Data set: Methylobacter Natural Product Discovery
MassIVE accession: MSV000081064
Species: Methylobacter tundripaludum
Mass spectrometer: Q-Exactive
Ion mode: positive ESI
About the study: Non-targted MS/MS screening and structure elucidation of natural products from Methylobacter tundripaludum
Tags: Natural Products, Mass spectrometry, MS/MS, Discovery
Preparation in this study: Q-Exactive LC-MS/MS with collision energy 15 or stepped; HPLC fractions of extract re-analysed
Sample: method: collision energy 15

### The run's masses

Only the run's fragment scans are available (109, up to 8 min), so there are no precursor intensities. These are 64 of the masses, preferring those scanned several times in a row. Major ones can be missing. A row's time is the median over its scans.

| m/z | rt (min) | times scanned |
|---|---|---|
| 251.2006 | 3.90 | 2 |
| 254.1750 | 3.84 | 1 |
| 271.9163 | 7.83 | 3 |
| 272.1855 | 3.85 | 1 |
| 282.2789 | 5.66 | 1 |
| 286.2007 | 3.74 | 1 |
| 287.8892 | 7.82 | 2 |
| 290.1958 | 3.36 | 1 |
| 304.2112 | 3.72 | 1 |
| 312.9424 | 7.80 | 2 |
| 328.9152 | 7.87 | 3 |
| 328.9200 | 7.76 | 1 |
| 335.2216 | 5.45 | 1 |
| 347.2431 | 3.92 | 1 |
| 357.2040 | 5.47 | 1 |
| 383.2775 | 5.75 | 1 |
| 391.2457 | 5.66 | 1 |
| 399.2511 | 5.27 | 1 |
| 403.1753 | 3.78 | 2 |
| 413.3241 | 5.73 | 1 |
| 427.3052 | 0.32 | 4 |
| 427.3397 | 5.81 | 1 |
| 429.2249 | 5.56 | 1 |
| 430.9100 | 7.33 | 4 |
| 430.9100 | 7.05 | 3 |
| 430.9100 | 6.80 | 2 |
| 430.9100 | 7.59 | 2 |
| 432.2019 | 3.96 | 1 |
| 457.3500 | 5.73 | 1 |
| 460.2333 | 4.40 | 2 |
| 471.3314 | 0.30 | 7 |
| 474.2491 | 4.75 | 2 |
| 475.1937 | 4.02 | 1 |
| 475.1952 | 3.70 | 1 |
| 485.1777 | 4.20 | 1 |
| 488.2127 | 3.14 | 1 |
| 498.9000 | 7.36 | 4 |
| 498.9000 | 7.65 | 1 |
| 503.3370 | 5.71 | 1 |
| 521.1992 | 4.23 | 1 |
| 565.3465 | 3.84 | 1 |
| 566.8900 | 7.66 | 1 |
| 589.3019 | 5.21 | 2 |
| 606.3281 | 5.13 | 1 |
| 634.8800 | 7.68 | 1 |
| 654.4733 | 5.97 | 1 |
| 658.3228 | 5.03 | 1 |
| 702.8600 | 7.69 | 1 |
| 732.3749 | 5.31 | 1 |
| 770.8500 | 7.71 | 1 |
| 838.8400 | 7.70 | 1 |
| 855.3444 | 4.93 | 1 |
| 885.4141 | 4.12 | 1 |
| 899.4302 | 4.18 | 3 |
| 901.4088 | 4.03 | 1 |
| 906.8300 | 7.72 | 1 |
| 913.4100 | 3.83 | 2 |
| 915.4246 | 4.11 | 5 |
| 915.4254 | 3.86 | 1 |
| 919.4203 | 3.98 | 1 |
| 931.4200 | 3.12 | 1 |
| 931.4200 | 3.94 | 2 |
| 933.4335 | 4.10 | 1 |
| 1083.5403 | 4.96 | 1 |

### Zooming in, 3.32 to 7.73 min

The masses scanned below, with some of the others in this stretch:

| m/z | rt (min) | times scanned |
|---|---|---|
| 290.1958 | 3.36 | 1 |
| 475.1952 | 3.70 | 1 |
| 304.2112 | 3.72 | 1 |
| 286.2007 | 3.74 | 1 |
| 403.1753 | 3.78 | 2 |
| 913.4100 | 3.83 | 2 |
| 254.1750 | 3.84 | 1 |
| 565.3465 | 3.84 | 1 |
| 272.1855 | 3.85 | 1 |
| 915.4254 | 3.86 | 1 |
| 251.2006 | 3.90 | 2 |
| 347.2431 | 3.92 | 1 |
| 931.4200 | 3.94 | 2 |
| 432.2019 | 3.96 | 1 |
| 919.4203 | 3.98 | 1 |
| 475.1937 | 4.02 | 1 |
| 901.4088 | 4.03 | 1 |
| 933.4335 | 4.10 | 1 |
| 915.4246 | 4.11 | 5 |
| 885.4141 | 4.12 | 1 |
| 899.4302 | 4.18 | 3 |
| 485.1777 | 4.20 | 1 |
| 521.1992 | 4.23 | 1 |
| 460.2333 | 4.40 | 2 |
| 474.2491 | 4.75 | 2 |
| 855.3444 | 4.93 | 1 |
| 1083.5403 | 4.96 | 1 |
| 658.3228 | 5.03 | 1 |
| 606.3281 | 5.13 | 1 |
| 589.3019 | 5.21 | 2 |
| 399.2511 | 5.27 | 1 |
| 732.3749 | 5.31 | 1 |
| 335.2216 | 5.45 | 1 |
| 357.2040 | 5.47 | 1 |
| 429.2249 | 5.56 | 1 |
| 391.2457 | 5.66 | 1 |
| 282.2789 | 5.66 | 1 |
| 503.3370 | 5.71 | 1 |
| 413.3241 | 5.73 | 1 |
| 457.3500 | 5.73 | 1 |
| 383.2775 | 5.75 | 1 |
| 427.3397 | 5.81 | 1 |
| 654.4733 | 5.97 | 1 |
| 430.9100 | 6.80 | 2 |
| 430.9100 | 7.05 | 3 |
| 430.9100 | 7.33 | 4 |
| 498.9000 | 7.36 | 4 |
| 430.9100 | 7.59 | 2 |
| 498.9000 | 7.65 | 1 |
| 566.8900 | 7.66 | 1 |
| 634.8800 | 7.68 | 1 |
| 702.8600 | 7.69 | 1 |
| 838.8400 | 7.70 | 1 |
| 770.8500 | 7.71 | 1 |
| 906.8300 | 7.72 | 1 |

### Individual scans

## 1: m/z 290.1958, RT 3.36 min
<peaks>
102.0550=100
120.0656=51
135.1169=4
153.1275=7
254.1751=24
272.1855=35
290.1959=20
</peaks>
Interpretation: Likely formula C14H27NO5 ([M+H]+, ion C14H28NO5+). Likely class: Carboxylic acids and derivatives.
Ranked candidates for C14H27NO5 [M+H]+:
12% 3-hydroxydecanoyl homoserine, CCCCCCCC(O)CC(=O)NC(CCO)C(=O)O (in silico)
88% other
Peak assignments:
m/z 102.0550 C4H8NO2+ (C10H20O3 lost)
m/z 120.0656 C4H10NO3+ (C10H18O2 lost)
m/z 153.1275 C10H17O+ (C4H11NO4 lost)
m/z 254.1751 C14H24NO3+ (2 H2O lost)
m/z 272.1855 C14H26NO4+ (H2O lost)
m/z 290.1959 precursor

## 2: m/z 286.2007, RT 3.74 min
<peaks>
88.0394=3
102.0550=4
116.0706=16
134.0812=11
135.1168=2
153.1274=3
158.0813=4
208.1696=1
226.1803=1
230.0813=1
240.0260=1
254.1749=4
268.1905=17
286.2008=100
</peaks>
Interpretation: The ion is C15H28NO4+. Likely class: Carboxylic acids and derivatives.
Peak assignments:
m/z 88.0394 C3H6NO2+ (C12H22O2 lost)
m/z 102.0550 C4H8NO2+ (C11H20O2 lost)
m/z 116.0706 C5H10NO2+ (C10H18O2 lost)
m/z 134.0812 C5H12NO3+ (C10H16O lost)
m/z 135.1168 C10H15+ (C5H13NO4 lost)
m/z 153.1274 C10H17O+ (C5H11NO3 lost)
m/z 158.0813 C7H12NO3+ (C8H16O lost)
m/z 208.1696 C13H22NO+ (C2H6O3 lost)
m/z 226.1803 C13H24NO2+ (C2H4O2 lost)
m/z 254.1749 C14H24NO3+ (CH4O lost)
m/z 268.1905 C15H26NO3+ (H2O lost)
m/z 286.2008 precursor

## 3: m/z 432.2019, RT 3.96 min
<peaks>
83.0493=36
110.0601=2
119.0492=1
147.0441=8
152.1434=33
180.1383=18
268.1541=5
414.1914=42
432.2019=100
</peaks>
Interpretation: Level 4: C23H30NO7+.
Peak assignments:
m/z 83.0493 C5H7O+
m/z 110.0601 C6H8NO+
m/z 147.0441 C9H7O2+
m/z 152.1434 C10H18N+
m/z 180.1383 C11H18NO+
m/z 268.1541 C14H22NO4+ (C9H8O3 lost)
m/z 414.1914 C23H28NO6+ (H2O lost)
m/z 432.2019 precursor

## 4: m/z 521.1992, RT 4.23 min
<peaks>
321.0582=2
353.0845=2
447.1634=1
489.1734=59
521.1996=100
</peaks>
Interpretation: Ion formula probably C24H34NaO11+.
Peak assignments:
m/z 489.1734 C23H30NaO10+ (CH4O lost)
m/z 521.1996 precursor

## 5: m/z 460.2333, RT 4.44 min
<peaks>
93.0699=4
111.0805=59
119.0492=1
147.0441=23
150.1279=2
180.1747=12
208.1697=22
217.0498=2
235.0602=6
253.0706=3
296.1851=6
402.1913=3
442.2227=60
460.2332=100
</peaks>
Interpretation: C25H34NO7+ fits the precursor's mass; [M+H]+ of C25H33NO7. Structure not assigned.
Peak assignments:
m/z 93.0699 C7H9+
m/z 111.0805 C7H11O+
m/z 147.0441 C9H7O2+
m/z 180.1747 C12H22N+
m/z 208.1697 C13H22NO+
m/z 235.0602 C12H11O5+
m/z 253.0706 C12H13O6+
m/z 296.1851 C16H26NO4+ (C9H8O3 lost)
m/z 402.1913 C22H28NO6+ (C3H6O lost)
m/z 442.2227 C25H32NO6+ (H2O lost)
m/z 460.2332 precursor

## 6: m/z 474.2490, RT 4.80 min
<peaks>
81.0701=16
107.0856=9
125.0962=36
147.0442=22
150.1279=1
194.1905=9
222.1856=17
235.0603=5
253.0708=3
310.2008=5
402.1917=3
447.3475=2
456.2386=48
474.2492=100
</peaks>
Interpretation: Likely formula C26H35NO7 ([M+H]+, ion C26H36NO7+).
Peak assignments:
m/z 81.0701 C6H9+
m/z 107.0856 C8H11+
m/z 125.0962 C8H13O+
m/z 147.0442 C9H7O2+
m/z 194.1905 C13H24N+
m/z 222.1856 C14H24NO+
m/z 235.0603 C12H11O5+
m/z 253.0708 C12H13O6+
m/z 310.2008 C17H28NO4+ (C9H8O3 lost)
m/z 402.1917 C22H28NO6+ (C4H8O lost)
m/z 456.2386 C26H34NO6+ (H2O lost)
m/z 474.2492 precursor

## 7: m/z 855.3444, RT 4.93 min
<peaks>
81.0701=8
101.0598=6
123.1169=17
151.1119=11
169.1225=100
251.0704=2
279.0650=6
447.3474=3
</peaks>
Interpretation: Low-mass fragments fit 169.1225 C10H17O2+, 151.1119 C10H15O+, 123.1169 C9H15+, 101.0598 C5H9O2+, 81.0701 C6H9+.

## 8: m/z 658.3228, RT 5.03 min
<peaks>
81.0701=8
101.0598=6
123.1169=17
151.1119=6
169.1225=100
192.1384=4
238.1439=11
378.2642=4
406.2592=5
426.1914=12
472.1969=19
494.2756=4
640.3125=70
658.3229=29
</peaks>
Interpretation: Mass differences fit H2O to 640.3125. Formula candidates: C35H48NO11+ 0.78; C36H52NO6S2+ 0.08. Assuming C35H48NO11+: assigned ions: 640.3125 C35H46NO10+, 472.1969 C25H30NO8+, 426.1914 C24H28NO6+, 406.2592 C23H36NO5+, 378.2642 C22H36NO4+, 238.1439 C13H20NO3+, 169.1225 C10H17O2+, 151.1119 C10H15O+, 123.1169 C9H15+, 101.0598 C5H9O2+, 81.0701 C6H9+.

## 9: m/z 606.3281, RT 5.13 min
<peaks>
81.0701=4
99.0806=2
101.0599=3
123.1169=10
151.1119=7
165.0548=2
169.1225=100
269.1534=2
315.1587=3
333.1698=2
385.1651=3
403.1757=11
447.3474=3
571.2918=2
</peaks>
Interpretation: Formula candidates: C32H48NO10+ 0.54. Top candidate: [M+NH4]+ of C32H44O10. Assuming C32H48NO10+: fragments: 403.1757 C22H27O7+, 169.1225 C10H17O2+, 151.1119 C10H15O+, 123.1169 C9H15+, 81.0701 C6H9+.

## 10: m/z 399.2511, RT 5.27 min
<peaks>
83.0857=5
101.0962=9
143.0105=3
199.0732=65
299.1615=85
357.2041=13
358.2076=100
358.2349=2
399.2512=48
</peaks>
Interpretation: Ion formula probably C18H40O7P+. Likely class: Organic phosphoric acids and derivatives.
Peak assignments:
m/z 83.0857 C6H11+
m/z 101.0962 C6H13O+
m/z 199.0732 C6H16O5P+
m/z 299.1615 C12H28O6P+ (C6H12O lost)
m/z 357.2041 C15H34O7P+ (C3H6 lost)
m/z 399.2512 precursor

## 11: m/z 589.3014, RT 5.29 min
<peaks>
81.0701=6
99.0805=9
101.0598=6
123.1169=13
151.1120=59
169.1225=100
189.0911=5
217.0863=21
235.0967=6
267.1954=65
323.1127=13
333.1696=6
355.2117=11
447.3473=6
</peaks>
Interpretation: Formula candidates: C32H45O10+ 0.65. Assuming C32H45O10+: assigned ions: 355.2117 C19H31O6+, 333.1696 C19H25O5+, 323.1127 C16H19O7+, 267.1954 C16H27O3+, 235.0967 C13H15O4+, 217.0863 C13H13O3+, 189.0911 C12H13O2+, 169.1225 C10H17O2+, 151.1120 C10H15O+, 123.1169 C9H15+, 101.0598 C5H9O2+, 99.0805 C6H11O+, 81.0701 C6H9+.

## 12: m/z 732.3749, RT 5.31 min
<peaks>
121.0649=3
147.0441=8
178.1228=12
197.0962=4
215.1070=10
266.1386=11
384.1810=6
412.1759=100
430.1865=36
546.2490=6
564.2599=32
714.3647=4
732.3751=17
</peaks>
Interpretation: Formula candidates: C42H54NO10+ 0.67. Top candidate: [M+H]+ of C42H53NO10. Assuming C42H54NO10+: assigned ions: 564.2599 C32H38NO8+, 546.2490 C32H36NO7+, 430.1865 C23H28NO7+, 412.1759 C23H26NO6+, 384.1810 C22H26NO5+, 266.1386 C14H20NO4+, 215.1070 C14H15O2+, 197.0962 C14H13O+, 178.1228 C11H16NO+, 147.0441 C9H7O2+.

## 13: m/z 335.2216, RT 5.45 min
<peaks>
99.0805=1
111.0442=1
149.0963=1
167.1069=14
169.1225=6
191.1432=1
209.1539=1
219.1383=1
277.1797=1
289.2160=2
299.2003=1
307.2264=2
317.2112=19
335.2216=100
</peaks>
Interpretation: Likely formula C20H30O4 ([M+H]+, ion C20H31O4+).
Peak assignments:
m/z 99.0805 C6H11O+
m/z 111.0442 C6H7O2+
m/z 167.1069 C10H15O2+ (C10H16O2 lost)
m/z 169.1225 C10H17O2+ (C10H14O2 lost)
m/z 191.1432 C13H19O+ (C7H12O3 lost)
m/z 209.1539 C13H21O2+ (C7H10O2 lost)
m/z 219.1383 C14H19O2+ (C6H12O2 lost)
m/z 277.1797 C17H25O3+ (C3H6O lost)
m/z 289.2160 C19H29O2+ (CH2O2 lost)
m/z 299.2003 C20H27O2+ (2 H2O lost)
m/z 307.2264 C19H31O3+ (CO lost)
m/z 317.2112 C20H29O3+ (H2O lost)
m/z 335.2216 precursor

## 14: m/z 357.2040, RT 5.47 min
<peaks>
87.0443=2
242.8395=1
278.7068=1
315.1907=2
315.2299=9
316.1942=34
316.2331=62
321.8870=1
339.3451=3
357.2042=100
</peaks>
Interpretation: Appears at about the same time as scan 13, and together they fit one molecule, C20H30O4, as [M+H]+ there and [M+Na]+ here. So this ion is probably C20H30NaO4+.

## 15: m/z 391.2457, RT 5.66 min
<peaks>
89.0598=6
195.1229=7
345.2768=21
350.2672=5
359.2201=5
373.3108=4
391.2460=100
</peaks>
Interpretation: The ion is C21H36NaO5+. A better scan would help confirm this.

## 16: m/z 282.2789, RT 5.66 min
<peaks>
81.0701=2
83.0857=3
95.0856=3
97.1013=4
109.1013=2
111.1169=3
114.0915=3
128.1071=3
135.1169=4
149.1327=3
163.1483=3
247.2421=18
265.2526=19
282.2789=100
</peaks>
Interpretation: A weak lead: FA 18:1 amide, C18H35NO, [M+H]+.
Peak assignments:
m/z 81.0701 C6H9+
m/z 83.0857 C6H11+ (C12H25NO lost)
m/z 95.0856 C7H11+ (C11H25NO lost)
m/z 97.1013 C7H13+ (C11H23NO lost)
m/z 109.1013 C8H13+ (C10H23NO lost)
m/z 111.1169 C8H15+ (C10H21NO lost)
m/z 114.0915 C6H12NO+ (C12H24 lost)
m/z 128.1071 C7H14NO+ (C11H22 lost)
m/z 135.1169 C10H15+
m/z 149.1327 C11H17+
m/z 247.2421 C18H31+ (H2O + NH3 lost)
m/z 265.2526 C18H33O+ (NH3 lost)
m/z 282.2789 precursor

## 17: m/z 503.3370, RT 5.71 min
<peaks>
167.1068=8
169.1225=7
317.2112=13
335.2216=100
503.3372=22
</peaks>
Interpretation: Likely formula C30H46O6 ([M+H]+, ion C30H47O6+).
Peak assignments:
m/z 167.1068 C10H15O2+
m/z 169.1225 C10H17O2+
m/z 317.2112 C20H29O3+ (C10H18O3 lost)
m/z 335.2216 C20H31O4+ (C10H16O2 lost)
m/z 503.3372 precursor

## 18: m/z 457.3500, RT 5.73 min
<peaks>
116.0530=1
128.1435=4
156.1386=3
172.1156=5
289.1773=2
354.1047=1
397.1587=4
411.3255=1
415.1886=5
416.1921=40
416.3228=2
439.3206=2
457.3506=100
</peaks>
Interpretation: Low-mass fragments fit 156.1386 C9H18NO+, 128.1435 C8H18N+.

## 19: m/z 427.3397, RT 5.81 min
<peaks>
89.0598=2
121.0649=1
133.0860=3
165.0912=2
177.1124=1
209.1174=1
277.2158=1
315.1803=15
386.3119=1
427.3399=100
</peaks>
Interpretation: Low-mass fragments fit 133.0860 C6H13O3+, 121.0649 C8H9O+, 89.0598 C4H9O2+.

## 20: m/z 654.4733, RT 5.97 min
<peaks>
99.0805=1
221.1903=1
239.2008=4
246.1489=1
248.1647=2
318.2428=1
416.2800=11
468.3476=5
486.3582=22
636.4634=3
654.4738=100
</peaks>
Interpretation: Formula only (level 4): ion C40H64NO6+; adduct uncertain.
Peak assignments:
m/z 99.0805 C6H11O+
m/z 221.1903 C15H25O+
m/z 239.2008 C15H27O2+
m/z 248.1647 C15H22NO2+
m/z 318.2428 C20H32NO2+
m/z 416.2800 C25H38NO4+
m/z 468.3476 C30H46NO3+ (C10H18O3 lost)
m/z 486.3582 C30H48NO4+ (C10H16O2 lost)
m/z 636.4634 C40H62NO5+ (H2O lost)
m/z 654.4738 precursor

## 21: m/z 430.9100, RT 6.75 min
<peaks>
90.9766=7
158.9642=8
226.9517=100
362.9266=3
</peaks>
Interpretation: Reads as salt cluster ion.

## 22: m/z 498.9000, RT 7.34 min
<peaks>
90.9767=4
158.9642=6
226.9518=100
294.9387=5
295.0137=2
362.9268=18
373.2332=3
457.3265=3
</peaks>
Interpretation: Reads as salt cluster ion.

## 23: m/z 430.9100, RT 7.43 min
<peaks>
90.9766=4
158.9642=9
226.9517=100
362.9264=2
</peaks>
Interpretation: Reads as salt cluster ion.

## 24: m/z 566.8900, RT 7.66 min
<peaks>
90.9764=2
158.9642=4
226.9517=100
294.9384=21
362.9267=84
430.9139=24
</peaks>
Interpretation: Reads as salt cluster ion.

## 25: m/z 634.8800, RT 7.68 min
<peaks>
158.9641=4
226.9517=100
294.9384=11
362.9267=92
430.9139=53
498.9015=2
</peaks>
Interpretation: Reads as salt cluster ion.

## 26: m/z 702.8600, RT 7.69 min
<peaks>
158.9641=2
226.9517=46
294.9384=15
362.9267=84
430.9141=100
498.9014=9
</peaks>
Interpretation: Reads as salt cluster ion.

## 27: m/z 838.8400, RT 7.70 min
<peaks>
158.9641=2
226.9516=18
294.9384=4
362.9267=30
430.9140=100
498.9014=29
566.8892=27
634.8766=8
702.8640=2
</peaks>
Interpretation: Reads as salt cluster ion.

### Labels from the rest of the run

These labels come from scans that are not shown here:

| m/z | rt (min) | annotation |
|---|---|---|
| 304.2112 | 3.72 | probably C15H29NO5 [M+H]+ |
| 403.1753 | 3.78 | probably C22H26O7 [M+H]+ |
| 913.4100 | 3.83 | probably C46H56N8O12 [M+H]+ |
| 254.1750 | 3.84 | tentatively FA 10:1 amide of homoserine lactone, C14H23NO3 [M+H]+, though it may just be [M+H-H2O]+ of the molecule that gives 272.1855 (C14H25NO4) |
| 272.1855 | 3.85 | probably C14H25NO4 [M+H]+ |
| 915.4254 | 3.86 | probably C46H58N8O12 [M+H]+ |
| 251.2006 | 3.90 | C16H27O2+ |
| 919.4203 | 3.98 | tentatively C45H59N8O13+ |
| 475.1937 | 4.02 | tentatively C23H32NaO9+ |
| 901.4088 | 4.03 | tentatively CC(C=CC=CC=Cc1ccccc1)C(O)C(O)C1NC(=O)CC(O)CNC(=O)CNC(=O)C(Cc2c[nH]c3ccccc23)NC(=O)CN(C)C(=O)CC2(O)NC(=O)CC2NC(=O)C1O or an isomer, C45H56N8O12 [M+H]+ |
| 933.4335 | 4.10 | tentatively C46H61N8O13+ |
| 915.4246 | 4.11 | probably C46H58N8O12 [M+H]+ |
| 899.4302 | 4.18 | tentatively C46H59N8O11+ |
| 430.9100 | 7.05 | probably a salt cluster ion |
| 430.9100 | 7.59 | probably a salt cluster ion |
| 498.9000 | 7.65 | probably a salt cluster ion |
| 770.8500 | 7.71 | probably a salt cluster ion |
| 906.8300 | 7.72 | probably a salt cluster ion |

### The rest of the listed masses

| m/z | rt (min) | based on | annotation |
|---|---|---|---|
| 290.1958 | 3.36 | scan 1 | probably C14H27NO5 [M+H]+ |
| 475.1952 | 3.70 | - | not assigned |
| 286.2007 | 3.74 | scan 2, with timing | probably [M+H-H2O]+ of the molecule that gives 304.2112 (C15H29NO5) |
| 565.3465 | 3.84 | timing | probably [2M+Na]+ of the molecule that gives 272.1855 (C14H25NO4) |
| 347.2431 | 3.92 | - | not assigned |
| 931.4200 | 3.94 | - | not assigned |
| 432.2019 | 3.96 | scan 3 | C23H30NO7+ |
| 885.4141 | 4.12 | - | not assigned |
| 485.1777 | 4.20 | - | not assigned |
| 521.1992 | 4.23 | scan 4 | tentatively C24H34NaO11+ |
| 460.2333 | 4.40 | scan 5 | probably C25H33NO7 [M+H]+ |
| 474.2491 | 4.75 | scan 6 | probably C26H35NO7 [M+H]+ |
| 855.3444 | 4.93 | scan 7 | not assigned |
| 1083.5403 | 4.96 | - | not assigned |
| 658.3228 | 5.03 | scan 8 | not assigned |
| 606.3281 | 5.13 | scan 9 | not assigned |
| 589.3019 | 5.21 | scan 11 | not assigned |
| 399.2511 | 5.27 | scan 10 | tentatively C18H40O7P+ |
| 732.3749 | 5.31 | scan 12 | not assigned |
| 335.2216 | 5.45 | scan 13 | probably C20H30O4 [M+H]+ |
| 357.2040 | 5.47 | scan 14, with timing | probably [M+Na]+ of the molecule that gives 335.2216 (C20H30O4) |
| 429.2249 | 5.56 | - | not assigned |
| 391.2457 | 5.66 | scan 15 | probably C21H36NaO5+ |
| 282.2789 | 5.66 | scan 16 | tentatively FA 18:1 amide, C18H35NO [M+H]+, usually a lab contaminant |
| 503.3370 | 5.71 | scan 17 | probably C30H46O6 [M+H]+ |
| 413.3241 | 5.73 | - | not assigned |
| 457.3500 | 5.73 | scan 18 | not assigned |
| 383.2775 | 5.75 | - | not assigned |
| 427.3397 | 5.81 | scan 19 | not assigned |
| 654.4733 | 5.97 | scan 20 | C40H64NO6+ |
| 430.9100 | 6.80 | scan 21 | probably a salt cluster ion |
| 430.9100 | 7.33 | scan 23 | probably a salt cluster ion |
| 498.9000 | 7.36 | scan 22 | probably a salt cluster ion |
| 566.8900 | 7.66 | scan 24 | probably a salt cluster ion |
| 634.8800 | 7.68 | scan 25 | probably a salt cluster ion |
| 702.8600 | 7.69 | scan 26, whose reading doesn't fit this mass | not assigned |
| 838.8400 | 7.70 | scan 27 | probably a salt cluster ion |

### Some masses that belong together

- At 3.72 min, 2 masses probably come from one molecule, C15H29NO5: 304.2112 [M+H]+ and 286.2007 [M+H-H2O]+.
- At 3.85 min, 2 masses probably come from one molecule, C14H25NO4: 272.1855 [M+H]+ and 565.3465 [2M+Na]+.
- At 5.45 min, 2 masses probably come from one molecule, C20H30O4: 335.2216 [M+H]+ and 357.2040 [M+Na]+.